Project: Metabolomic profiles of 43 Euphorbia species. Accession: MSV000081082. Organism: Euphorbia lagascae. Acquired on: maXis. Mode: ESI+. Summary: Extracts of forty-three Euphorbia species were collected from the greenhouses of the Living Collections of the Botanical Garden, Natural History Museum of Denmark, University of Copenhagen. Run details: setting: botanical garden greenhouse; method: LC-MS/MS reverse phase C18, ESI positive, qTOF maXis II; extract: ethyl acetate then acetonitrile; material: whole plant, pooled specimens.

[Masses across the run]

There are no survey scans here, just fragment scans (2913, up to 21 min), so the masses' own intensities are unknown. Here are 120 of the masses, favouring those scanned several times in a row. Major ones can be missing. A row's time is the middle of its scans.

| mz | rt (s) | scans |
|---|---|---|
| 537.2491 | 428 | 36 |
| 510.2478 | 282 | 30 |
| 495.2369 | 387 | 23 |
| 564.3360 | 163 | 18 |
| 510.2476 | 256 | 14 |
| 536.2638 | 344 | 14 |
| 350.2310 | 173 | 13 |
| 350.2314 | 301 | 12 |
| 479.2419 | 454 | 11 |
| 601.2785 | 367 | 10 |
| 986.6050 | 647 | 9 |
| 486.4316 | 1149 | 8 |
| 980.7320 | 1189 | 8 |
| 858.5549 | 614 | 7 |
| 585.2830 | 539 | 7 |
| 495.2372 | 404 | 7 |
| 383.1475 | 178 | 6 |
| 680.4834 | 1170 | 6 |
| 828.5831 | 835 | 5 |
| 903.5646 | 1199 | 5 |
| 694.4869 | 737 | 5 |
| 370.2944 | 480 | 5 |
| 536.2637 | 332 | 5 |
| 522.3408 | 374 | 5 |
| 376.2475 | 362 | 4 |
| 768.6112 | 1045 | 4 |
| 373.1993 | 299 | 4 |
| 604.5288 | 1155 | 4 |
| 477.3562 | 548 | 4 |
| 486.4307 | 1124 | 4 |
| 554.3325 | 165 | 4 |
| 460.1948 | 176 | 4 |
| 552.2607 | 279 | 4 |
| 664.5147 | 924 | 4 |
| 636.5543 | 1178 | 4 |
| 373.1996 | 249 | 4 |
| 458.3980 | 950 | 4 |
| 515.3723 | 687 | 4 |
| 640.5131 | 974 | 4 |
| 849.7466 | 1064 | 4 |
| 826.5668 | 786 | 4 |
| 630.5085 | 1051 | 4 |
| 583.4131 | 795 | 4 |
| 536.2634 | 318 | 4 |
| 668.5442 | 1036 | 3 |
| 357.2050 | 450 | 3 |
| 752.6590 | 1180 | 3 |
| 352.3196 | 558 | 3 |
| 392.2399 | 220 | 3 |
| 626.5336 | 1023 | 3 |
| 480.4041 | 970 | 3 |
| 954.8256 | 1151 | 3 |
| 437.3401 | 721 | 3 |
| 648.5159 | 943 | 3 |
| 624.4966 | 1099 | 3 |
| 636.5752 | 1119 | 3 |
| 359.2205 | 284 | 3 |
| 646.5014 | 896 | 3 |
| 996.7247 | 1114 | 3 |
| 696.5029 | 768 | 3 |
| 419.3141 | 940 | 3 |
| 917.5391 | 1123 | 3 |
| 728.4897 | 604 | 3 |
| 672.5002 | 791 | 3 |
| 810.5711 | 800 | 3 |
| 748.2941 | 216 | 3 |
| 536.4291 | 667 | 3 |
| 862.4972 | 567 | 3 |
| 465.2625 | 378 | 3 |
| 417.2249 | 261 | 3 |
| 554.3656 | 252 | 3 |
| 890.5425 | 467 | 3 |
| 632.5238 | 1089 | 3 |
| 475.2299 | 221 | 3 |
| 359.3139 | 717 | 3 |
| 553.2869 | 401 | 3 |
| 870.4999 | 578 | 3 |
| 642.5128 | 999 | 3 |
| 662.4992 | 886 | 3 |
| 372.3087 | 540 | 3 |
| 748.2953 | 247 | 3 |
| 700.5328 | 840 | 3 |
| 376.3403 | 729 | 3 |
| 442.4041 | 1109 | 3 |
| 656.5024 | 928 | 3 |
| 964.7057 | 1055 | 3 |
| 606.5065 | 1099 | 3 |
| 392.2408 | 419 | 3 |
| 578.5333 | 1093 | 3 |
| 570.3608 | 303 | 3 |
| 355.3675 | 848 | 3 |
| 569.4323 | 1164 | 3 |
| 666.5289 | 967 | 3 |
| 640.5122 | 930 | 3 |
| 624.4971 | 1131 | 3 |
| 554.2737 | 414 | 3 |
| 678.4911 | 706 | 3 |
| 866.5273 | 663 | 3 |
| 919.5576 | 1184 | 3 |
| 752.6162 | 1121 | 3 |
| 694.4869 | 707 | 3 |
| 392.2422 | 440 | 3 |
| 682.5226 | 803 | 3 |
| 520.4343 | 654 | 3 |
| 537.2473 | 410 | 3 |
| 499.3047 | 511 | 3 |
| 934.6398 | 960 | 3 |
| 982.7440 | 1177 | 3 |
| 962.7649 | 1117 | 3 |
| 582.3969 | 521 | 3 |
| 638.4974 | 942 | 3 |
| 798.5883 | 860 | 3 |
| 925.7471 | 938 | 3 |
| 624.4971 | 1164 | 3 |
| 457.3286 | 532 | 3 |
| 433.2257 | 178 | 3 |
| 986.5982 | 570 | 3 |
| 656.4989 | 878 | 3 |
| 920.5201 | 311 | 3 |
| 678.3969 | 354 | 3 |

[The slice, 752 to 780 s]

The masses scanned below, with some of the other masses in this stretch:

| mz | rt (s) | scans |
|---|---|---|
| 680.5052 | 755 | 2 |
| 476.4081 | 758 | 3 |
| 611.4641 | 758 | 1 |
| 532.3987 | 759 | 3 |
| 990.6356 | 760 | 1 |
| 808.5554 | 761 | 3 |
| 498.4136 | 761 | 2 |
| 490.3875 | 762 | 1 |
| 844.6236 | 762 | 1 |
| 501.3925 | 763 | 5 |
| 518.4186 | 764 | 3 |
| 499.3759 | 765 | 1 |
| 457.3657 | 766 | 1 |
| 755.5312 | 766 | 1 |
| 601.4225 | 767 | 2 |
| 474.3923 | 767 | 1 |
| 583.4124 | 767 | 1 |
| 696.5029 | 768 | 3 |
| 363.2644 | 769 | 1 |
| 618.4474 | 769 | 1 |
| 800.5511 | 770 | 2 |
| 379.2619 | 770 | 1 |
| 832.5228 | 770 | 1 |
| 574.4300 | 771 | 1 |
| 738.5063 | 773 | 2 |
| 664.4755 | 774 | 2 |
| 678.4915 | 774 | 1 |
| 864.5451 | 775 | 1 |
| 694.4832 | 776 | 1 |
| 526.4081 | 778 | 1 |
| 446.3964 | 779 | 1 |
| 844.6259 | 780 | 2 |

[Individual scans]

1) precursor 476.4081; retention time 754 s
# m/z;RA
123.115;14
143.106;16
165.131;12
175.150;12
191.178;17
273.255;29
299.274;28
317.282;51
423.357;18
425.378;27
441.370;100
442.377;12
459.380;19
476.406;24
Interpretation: C30H54NO3+; most likely C30H50O3 as [M+NH4]+. No structure assigned.
Fragment ions:
- 123.115 = C9H15+
- 143.106 = C8H15O2+
- 191.178 = C14H23+
- 273.255 = C20H33+
- 317.282 = C22H37O+
- 423.357 = C30H47O+ (loss of 2 H2O + NH3)
- 441.370 = C30H49O2+ (loss of H2O + NH3)
- 442.377 = C30H50O2+•
- 459.380 = C30H51O3+ (loss of NH3)
- 476.406 = C30H54NO3+ (precursor)

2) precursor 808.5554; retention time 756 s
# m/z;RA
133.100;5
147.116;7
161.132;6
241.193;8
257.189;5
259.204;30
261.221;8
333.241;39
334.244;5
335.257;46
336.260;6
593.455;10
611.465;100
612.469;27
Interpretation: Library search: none. No formula scored well.

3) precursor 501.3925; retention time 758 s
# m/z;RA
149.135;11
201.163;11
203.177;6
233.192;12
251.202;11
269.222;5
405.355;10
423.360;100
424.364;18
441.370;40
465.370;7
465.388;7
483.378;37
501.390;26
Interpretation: Composition C32H53O4+; not identified further.
Fragment ions:
- 201.163 = C15H21+
- 203.177 = C15H23+
- 423.360 = C30H47O+ (loss of C2H6O3)
- 441.370 = C30H49O2+ (loss of C2H4O2)
- 465.370 = C32H49O2+ (loss of 2 H2O)
- 483.378 = C32H51O3+ (loss of H2O)
- 501.390 = C32H53O4+ (precursor)

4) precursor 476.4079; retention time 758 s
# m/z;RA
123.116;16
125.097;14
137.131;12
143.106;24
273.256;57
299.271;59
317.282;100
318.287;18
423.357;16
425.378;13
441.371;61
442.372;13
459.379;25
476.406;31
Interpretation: Composition C30H54NO3+; not identified further.
Fragment ions:
- 123.116 = C9H15+
- 137.131 = C10H17+
- 143.106 = C8H15O2+
- 273.256 = C20H33+
- 299.271 = C22H35+
- 317.282 = C22H37O+
- 423.357 = C30H47O+ (loss of 2 H2O + NH3)
- 441.371 = C30H49O2+ (loss of H2O + NH3)
- 459.379 = C30H51O3+ (loss of NH3)
- 476.406 = C30H54NO3+ (precursor)

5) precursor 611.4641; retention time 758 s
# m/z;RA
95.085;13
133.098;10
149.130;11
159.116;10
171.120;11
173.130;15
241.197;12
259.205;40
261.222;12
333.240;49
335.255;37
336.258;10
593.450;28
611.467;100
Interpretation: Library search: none. No formula scored well. Neutral losses: H2O to 593.450. Small ions: 173.130 C13H17+, 159.116 C12H15+, 95.085 C7H11+.

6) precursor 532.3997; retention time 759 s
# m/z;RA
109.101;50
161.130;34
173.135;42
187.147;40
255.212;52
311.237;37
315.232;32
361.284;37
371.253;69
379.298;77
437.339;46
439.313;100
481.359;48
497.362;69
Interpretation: Tentative composition C32H54NO5+. Another ion of the same compound would help confirm this.

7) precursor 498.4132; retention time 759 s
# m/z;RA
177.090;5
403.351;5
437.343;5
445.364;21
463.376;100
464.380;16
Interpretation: C29H56NO5+; most likely C29H52O5 as [M+NH4]+. No structure assigned.
Fragment ions:
- 177.090 = C11H13O2+
- 445.364 = C29H49O3+ (loss of 2 H2O + NH3)
- 463.376 = C29H51O4+ (loss of H2O + NH3)
Structure candidates for C29H52O5 [M+NH4]+, most likely first:
- CCCCCCCCCCCCC(O)CC1OC2OC3(C)CCC4C(C)CCC(C1C)C24OO3, p=10%
- other, p=90%

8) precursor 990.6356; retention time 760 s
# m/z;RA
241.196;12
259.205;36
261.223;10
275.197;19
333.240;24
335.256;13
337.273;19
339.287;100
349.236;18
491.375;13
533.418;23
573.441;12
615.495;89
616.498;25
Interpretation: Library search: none. No formula scored well.

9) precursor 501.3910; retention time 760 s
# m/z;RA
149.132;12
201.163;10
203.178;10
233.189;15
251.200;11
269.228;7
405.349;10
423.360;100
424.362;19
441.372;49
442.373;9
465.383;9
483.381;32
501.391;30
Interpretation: Tentative composition C32H53O4+.
Fragment ions:
- 201.163 = C15H21+
- 203.178 = C15H23+
- 233.189 = C16H25O+
- 405.349 = C30H45+
- 423.360 = C30H47O+ (loss of C2H6O3)
- 441.372 = C30H49O2+ (loss of C2H4O2)
- 483.381 = C32H51O3+ (loss of H2O)
- 501.391 = C32H53O4+ (precursor)

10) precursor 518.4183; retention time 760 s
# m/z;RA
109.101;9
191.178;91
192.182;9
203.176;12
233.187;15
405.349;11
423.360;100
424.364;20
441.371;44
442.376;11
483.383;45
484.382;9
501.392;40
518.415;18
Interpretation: C32H56NO4+; most likely C32H52O4 as [M+NH4]+. No structure assigned.
Fragment ions:
- 191.178 = C14H23+
- 233.187 = C16H25O+
- 405.349 = C30H45+
- 423.360 = C30H47O+
- 441.371 = C30H49O2+ (loss of C2H7NO2)
- 501.392 = C32H53O4+ (loss of NH3)
- 518.415 = C32H56NO4+ (precursor)

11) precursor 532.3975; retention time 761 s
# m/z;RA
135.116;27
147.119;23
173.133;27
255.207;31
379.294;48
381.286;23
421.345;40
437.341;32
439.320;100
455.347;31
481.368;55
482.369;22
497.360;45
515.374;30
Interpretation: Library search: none. No formula scored well. Neutral losses: H2O + NH3 to 497.360.

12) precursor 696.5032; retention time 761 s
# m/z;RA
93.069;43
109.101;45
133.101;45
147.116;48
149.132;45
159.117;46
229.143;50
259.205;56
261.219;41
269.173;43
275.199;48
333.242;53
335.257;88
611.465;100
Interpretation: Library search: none. No formula scored well. Small ions: 109.101 C8H13+, 93.069 C7H9+.

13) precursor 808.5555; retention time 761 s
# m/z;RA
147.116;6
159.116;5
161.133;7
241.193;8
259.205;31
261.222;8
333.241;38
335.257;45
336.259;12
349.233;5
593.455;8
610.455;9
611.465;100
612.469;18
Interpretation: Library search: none. No formula scored well. Small ions: 159.116 C12H15+.

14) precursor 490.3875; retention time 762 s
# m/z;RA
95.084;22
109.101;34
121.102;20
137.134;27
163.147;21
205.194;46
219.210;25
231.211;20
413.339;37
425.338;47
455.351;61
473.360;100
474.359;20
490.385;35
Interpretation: C30H52NO4+; most likely C30H48O4 as [M+NH4]+. No structure assigned.
Fragment ions:
- 95.084 = C7H11+
- 109.101 = C8H13+
- 163.147 = C12H19+
- 205.194 = C15H25+
- 219.210 = C16H27+
- 413.339 = C28H45O2+ (loss of C2H7NO2)
- 425.338 = C29H45O2+
- 455.351 = C30H47O3+ (loss of H2O + NH3)
- 473.360 = C30H49O4+ (loss of NH3)
- 490.385 = C30H52NO4+ (precursor)

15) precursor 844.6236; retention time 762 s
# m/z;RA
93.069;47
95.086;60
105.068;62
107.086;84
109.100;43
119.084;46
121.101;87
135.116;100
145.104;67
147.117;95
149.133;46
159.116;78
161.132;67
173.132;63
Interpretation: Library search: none. No formula scored well. Small ions: 173.132 C13H17+, 159.116 C12H15+, 119.084 C9H11+, 109.100 C8H13+, 107.086 C8H11+, 105.068 C8H9+, 93.069 C7H9+.

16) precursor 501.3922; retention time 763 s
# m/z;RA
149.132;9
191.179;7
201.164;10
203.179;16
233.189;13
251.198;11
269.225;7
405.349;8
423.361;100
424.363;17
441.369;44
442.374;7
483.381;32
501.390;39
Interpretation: Composition C32H53O4+; not identified further. Likely class: Prenol lipids.
Fragment ions:
- 191.179 = C14H23+
- 203.179 = C15H23+
- 233.189 = C16H25O+
- 251.198 = C16H27O2+
- 269.225 = C20H29+
- 405.349 = C30H45+
- 423.361 = C30H47O+ (loss of C2H6O3)
- 441.369 = C30H49O2+ (loss of C2H4O2)
- 483.381 = C32H51O3+ (loss of H2O)
- 501.390 = C32H53O4+ (precursor)

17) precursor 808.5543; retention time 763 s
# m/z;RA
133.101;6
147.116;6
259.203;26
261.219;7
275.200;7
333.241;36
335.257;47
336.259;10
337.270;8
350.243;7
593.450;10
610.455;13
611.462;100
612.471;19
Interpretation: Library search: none. No formula scored well.

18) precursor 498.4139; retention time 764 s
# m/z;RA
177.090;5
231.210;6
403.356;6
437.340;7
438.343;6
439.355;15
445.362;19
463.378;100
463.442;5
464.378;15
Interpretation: C29H56NO5+; most likely C29H52O5 as [M+NH4]+. No structure assigned.

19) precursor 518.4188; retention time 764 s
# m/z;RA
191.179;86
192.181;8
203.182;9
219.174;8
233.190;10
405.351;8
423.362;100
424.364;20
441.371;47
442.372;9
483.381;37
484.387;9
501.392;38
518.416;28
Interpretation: Composition C32H56NO4+; not identified further. Another ion of the same compound would help confirm this.

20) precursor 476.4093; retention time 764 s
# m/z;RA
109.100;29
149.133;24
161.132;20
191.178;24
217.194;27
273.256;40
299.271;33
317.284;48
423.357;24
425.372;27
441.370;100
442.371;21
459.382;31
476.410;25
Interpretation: C30H54NO3+; most likely C30H50O3 as [M+NH4]+. No structure assigned.
Fragment ions:
- 109.100 = C8H13+
- 191.178 = C14H23+
- 217.194 = C16H25+
- 273.256 = C20H33+
- 299.271 = C22H35+
- 423.357 = C30H47O+ (loss of 2 H2O + NH3)
- 441.370 = C30H49O2+ (loss of H2O + NH3)
- 459.382 = C30H51O3+ (loss of NH3)
- 476.410 = C30H54NO3+ (precursor)

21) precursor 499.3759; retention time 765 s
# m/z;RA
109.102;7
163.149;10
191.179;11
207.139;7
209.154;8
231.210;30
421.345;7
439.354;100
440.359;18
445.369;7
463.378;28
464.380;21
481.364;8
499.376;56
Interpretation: Composition C32H51O4+; not identified further.
Fragment ions:
- 231.210 = C17H27+
- 421.345 = C30H45O+ (loss of C2H6O3)
- 439.354 = C30H47O2+ (loss of C2H4O2)
- 481.364 = C32H49O3+ (loss of H2O)
- 499.376 = C32H51O4+ (precursor)

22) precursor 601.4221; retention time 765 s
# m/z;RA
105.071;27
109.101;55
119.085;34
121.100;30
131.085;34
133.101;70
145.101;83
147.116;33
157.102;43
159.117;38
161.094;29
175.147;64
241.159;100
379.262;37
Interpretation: Composition C40H57O4+; not identified further. Likely class: Prenol lipids.
Fragment ions:
- 109.101 = C8H13+
- 119.085 = C9H11+
- 131.085 = C10H11+
- 145.101 = C11H13+
- 161.094 = C11H13O+
- 175.147 = C13H19+
- 379.262 = C26H35O2+

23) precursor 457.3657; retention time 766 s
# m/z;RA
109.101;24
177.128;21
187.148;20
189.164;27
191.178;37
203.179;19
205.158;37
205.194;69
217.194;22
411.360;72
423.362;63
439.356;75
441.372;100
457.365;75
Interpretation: Composition C30H49O3+; not identified further.
Fragment ions:
- 109.101 = C8H13+
- 187.148 = C14H19+
- 191.178 = C14H23+
- 203.179 = C15H23+
- 205.194 = C15H25+
- 217.194 = C16H25+
- 411.360 = C29H47O+ (loss of CH2O2)
- 457.365 = C30H49O3+ (precursor)
Structure candidates for C30H48O3 [M+H]+, most likely first:
- Katonic acid, CC1(C(=O)O)CCC2(C)CCC3(C)C(=CCC4C5(C)CCC(O)C(C)(C)C5CCC43C)C2C1, p=6%
- Dulcioic acid, CC1C(C(=O)O)CCC2(C)CCC3(C)C(=CCC4C5(C)CCC(O)C(C)(C)C5CCC43C)C12, p=4%
- Oleanolic acid, CC1(C)CCC2(C(=O)O)CCC3(C)C(=CCC4C5(C)CCC(O)C(C)(C)C5CCC43C)C2C1, p=4%
- other, p=86%

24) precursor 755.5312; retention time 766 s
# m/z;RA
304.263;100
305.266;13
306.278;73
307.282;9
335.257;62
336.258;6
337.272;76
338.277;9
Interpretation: C41H76N2O8P+; most likely C41H72NO8P as [M+NH4]+. No structure assigned.
Fragment ions:
- 306.278 = C20H36NO+
- 337.272 = C21H37O3+
Structure candidates for C41H72NO8P [M+NH4]+, most likely first:
- CCCCCC=CCC=CCC=CCCCCC(=O)NCCOP(=O)(O)OCC(O)COC(=O)CCCCCCCC=CC=CCCCCCC, p=17%
- CCC=CCC=CCC=CCCCCCCCC(=O)NCCOP(=O)(O)OCC(O)COC(=O)CCCCCCCC=CC=CCCCCCC, p=14%
- CCCCCC=CCC=CCC=CCCCCC(=O)NCCOP(=O)(O)OCC(O)COC(=O)CCCCCCCC=CCC=CCCCCC, p=11%
- LNAPE 36:5|LNAPE 18:2/N-18:3, CCC=CCC=CCC=CCCCCCCCC(=O)NCCOP(=O)(O)OCC(O)COC(=O)CCCCCCCC=CCC=CCCCCC, p=8%
- CCCCCC=CCC=CCC=CCCCCC(=O)OCC(O)COP(=O)(O)OCCNC(=O)CCCCCCCC=CCC=CCCCCC, p=6%
- other, p=44%

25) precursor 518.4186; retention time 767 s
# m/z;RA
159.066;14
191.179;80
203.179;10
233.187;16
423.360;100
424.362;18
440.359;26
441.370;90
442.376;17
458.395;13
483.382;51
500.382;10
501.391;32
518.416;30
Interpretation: C32H56NO4+; most likely C32H52O4 as [M+NH4]+. No structure assigned.
Fragment ions:
- 203.179 = C15H23+
- 423.360 = C30H47O+
- 440.359 = C30H48O2+•
- 441.370 = C30H49O2+ (loss of C2H7NO2)
- 458.395 = C30H52NO2+ (loss of C2H4O2)
- 483.382 = C32H51O3+ (loss of H2O + NH3)
- 501.391 = C32H53O4+ (loss of NH3)
- 518.416 = C32H56NO4+ (precursor)

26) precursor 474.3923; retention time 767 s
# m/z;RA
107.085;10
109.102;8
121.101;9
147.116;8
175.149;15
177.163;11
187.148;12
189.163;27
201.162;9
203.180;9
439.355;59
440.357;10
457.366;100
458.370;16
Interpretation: C30H52NO3+; most likely C30H48O3 as [M+NH4]+. No structure assigned.
Fragment ions:
- 107.085 = C8H11+
- 177.163 = C13H21+
- 189.163 = C14H21+
- 201.162 = C15H21+
- 439.355 = C30H47O2+ (loss of H2O + NH3)
- 457.366 = C30H49O3+ (loss of NH3)

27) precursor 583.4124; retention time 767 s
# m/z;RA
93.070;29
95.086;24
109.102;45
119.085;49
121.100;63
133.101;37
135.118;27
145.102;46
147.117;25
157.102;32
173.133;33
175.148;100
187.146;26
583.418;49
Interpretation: Composition C40H55O3+; not identified further. Another ion of the same compound would help confirm this.
Fragment ions:
- 93.070 = C7H9+
- 119.085 = C9H11+
- 175.148 = C13H19+

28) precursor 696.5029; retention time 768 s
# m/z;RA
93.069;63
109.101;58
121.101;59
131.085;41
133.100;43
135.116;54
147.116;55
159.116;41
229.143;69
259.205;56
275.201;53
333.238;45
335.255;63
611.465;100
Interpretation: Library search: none. No formula scored well. Small ions: 159.116 C12H15+, 131.085 C10H11+, 109.101 C8H13+, 93.069 C7H9+.

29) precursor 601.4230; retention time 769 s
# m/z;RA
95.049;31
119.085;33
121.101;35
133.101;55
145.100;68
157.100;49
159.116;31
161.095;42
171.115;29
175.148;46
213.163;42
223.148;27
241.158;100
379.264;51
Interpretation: Composition C40H57O4+; not identified further.
Fragment ions:
- 119.085 = C9H11+
- 145.100 = C11H13+
- 157.100 = C12H13+
- 159.116 = C12H15+
- 161.095 = C11H13O+
- 171.115 = C13H15+
- 213.163 = C16H21+
- 241.158 = C17H21O+

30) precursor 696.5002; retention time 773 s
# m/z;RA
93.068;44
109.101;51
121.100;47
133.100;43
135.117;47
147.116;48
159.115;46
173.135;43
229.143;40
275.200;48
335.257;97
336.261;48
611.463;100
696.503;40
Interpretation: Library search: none. No formula scored well. Small ions: 109.101 C8H13+.

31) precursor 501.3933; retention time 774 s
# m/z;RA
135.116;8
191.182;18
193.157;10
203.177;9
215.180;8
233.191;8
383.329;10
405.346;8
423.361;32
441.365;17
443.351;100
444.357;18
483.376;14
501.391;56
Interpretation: Tentative composition C32H53O4+.

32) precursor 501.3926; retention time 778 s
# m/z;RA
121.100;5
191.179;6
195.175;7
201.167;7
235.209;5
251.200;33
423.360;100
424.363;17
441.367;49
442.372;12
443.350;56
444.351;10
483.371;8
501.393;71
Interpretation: Tentative composition C32H53O4+.
Fragment ions:
- 191.179 = C14H23+
- 251.200 = C16H27O2+
- 423.360 = C30H47O+ (loss of C2H6O3)
- 441.367 = C30H49O2+ (loss of C2H4O2)
- 443.350 = C29H47O3+ (loss of C3H6O)
- 501.393 = C32H53O4+ (precursor)

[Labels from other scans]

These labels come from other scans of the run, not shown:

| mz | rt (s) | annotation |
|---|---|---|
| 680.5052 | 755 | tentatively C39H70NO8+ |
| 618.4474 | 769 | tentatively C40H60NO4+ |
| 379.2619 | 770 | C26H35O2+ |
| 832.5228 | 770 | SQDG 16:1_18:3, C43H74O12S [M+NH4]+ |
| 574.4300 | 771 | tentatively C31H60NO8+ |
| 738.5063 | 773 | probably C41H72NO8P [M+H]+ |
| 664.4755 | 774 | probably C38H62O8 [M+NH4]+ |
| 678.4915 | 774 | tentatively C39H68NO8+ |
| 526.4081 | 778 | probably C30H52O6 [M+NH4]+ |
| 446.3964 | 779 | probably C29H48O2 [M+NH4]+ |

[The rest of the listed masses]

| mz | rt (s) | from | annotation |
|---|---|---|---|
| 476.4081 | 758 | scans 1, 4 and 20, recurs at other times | probably C30H50O3 [M+NH4]+ (perhaps background, or a peak's tail) |
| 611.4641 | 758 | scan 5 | unknown |
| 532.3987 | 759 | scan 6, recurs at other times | tentatively C32H54NO5+ (perhaps background, or a peak's tail) |
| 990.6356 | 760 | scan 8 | unknown |
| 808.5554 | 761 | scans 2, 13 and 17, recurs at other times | unknown (perhaps background, or a peak's tail) |
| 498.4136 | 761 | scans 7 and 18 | probably C29H52O5 [M+NH4]+ |
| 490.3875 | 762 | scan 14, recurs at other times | probably C30H48O4 [M+NH4]+ (perhaps background, or a peak's tail) |
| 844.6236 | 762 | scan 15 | unknown |
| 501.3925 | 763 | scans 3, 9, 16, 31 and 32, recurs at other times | C32H53O4+ (perhaps background, or a peak's tail) |
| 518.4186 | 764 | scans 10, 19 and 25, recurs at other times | probably C32H52O4 [M+NH4]+ (perhaps background, or a peak's tail) |
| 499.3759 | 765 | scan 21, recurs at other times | C32H51O4+ (perhaps background, or a peak's tail) |
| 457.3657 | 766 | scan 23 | C30H49O3+ |
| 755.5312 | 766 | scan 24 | probably C41H72NO8P [M+NH4]+ |
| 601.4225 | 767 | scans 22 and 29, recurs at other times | C40H57O4+ (perhaps background, or a peak's tail) |
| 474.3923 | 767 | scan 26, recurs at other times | probably C30H48O3 [M+NH4]+ (perhaps background, or a peak's tail) |
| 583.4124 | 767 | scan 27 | probably C40H55O3+ |
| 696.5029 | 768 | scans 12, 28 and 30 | unknown |
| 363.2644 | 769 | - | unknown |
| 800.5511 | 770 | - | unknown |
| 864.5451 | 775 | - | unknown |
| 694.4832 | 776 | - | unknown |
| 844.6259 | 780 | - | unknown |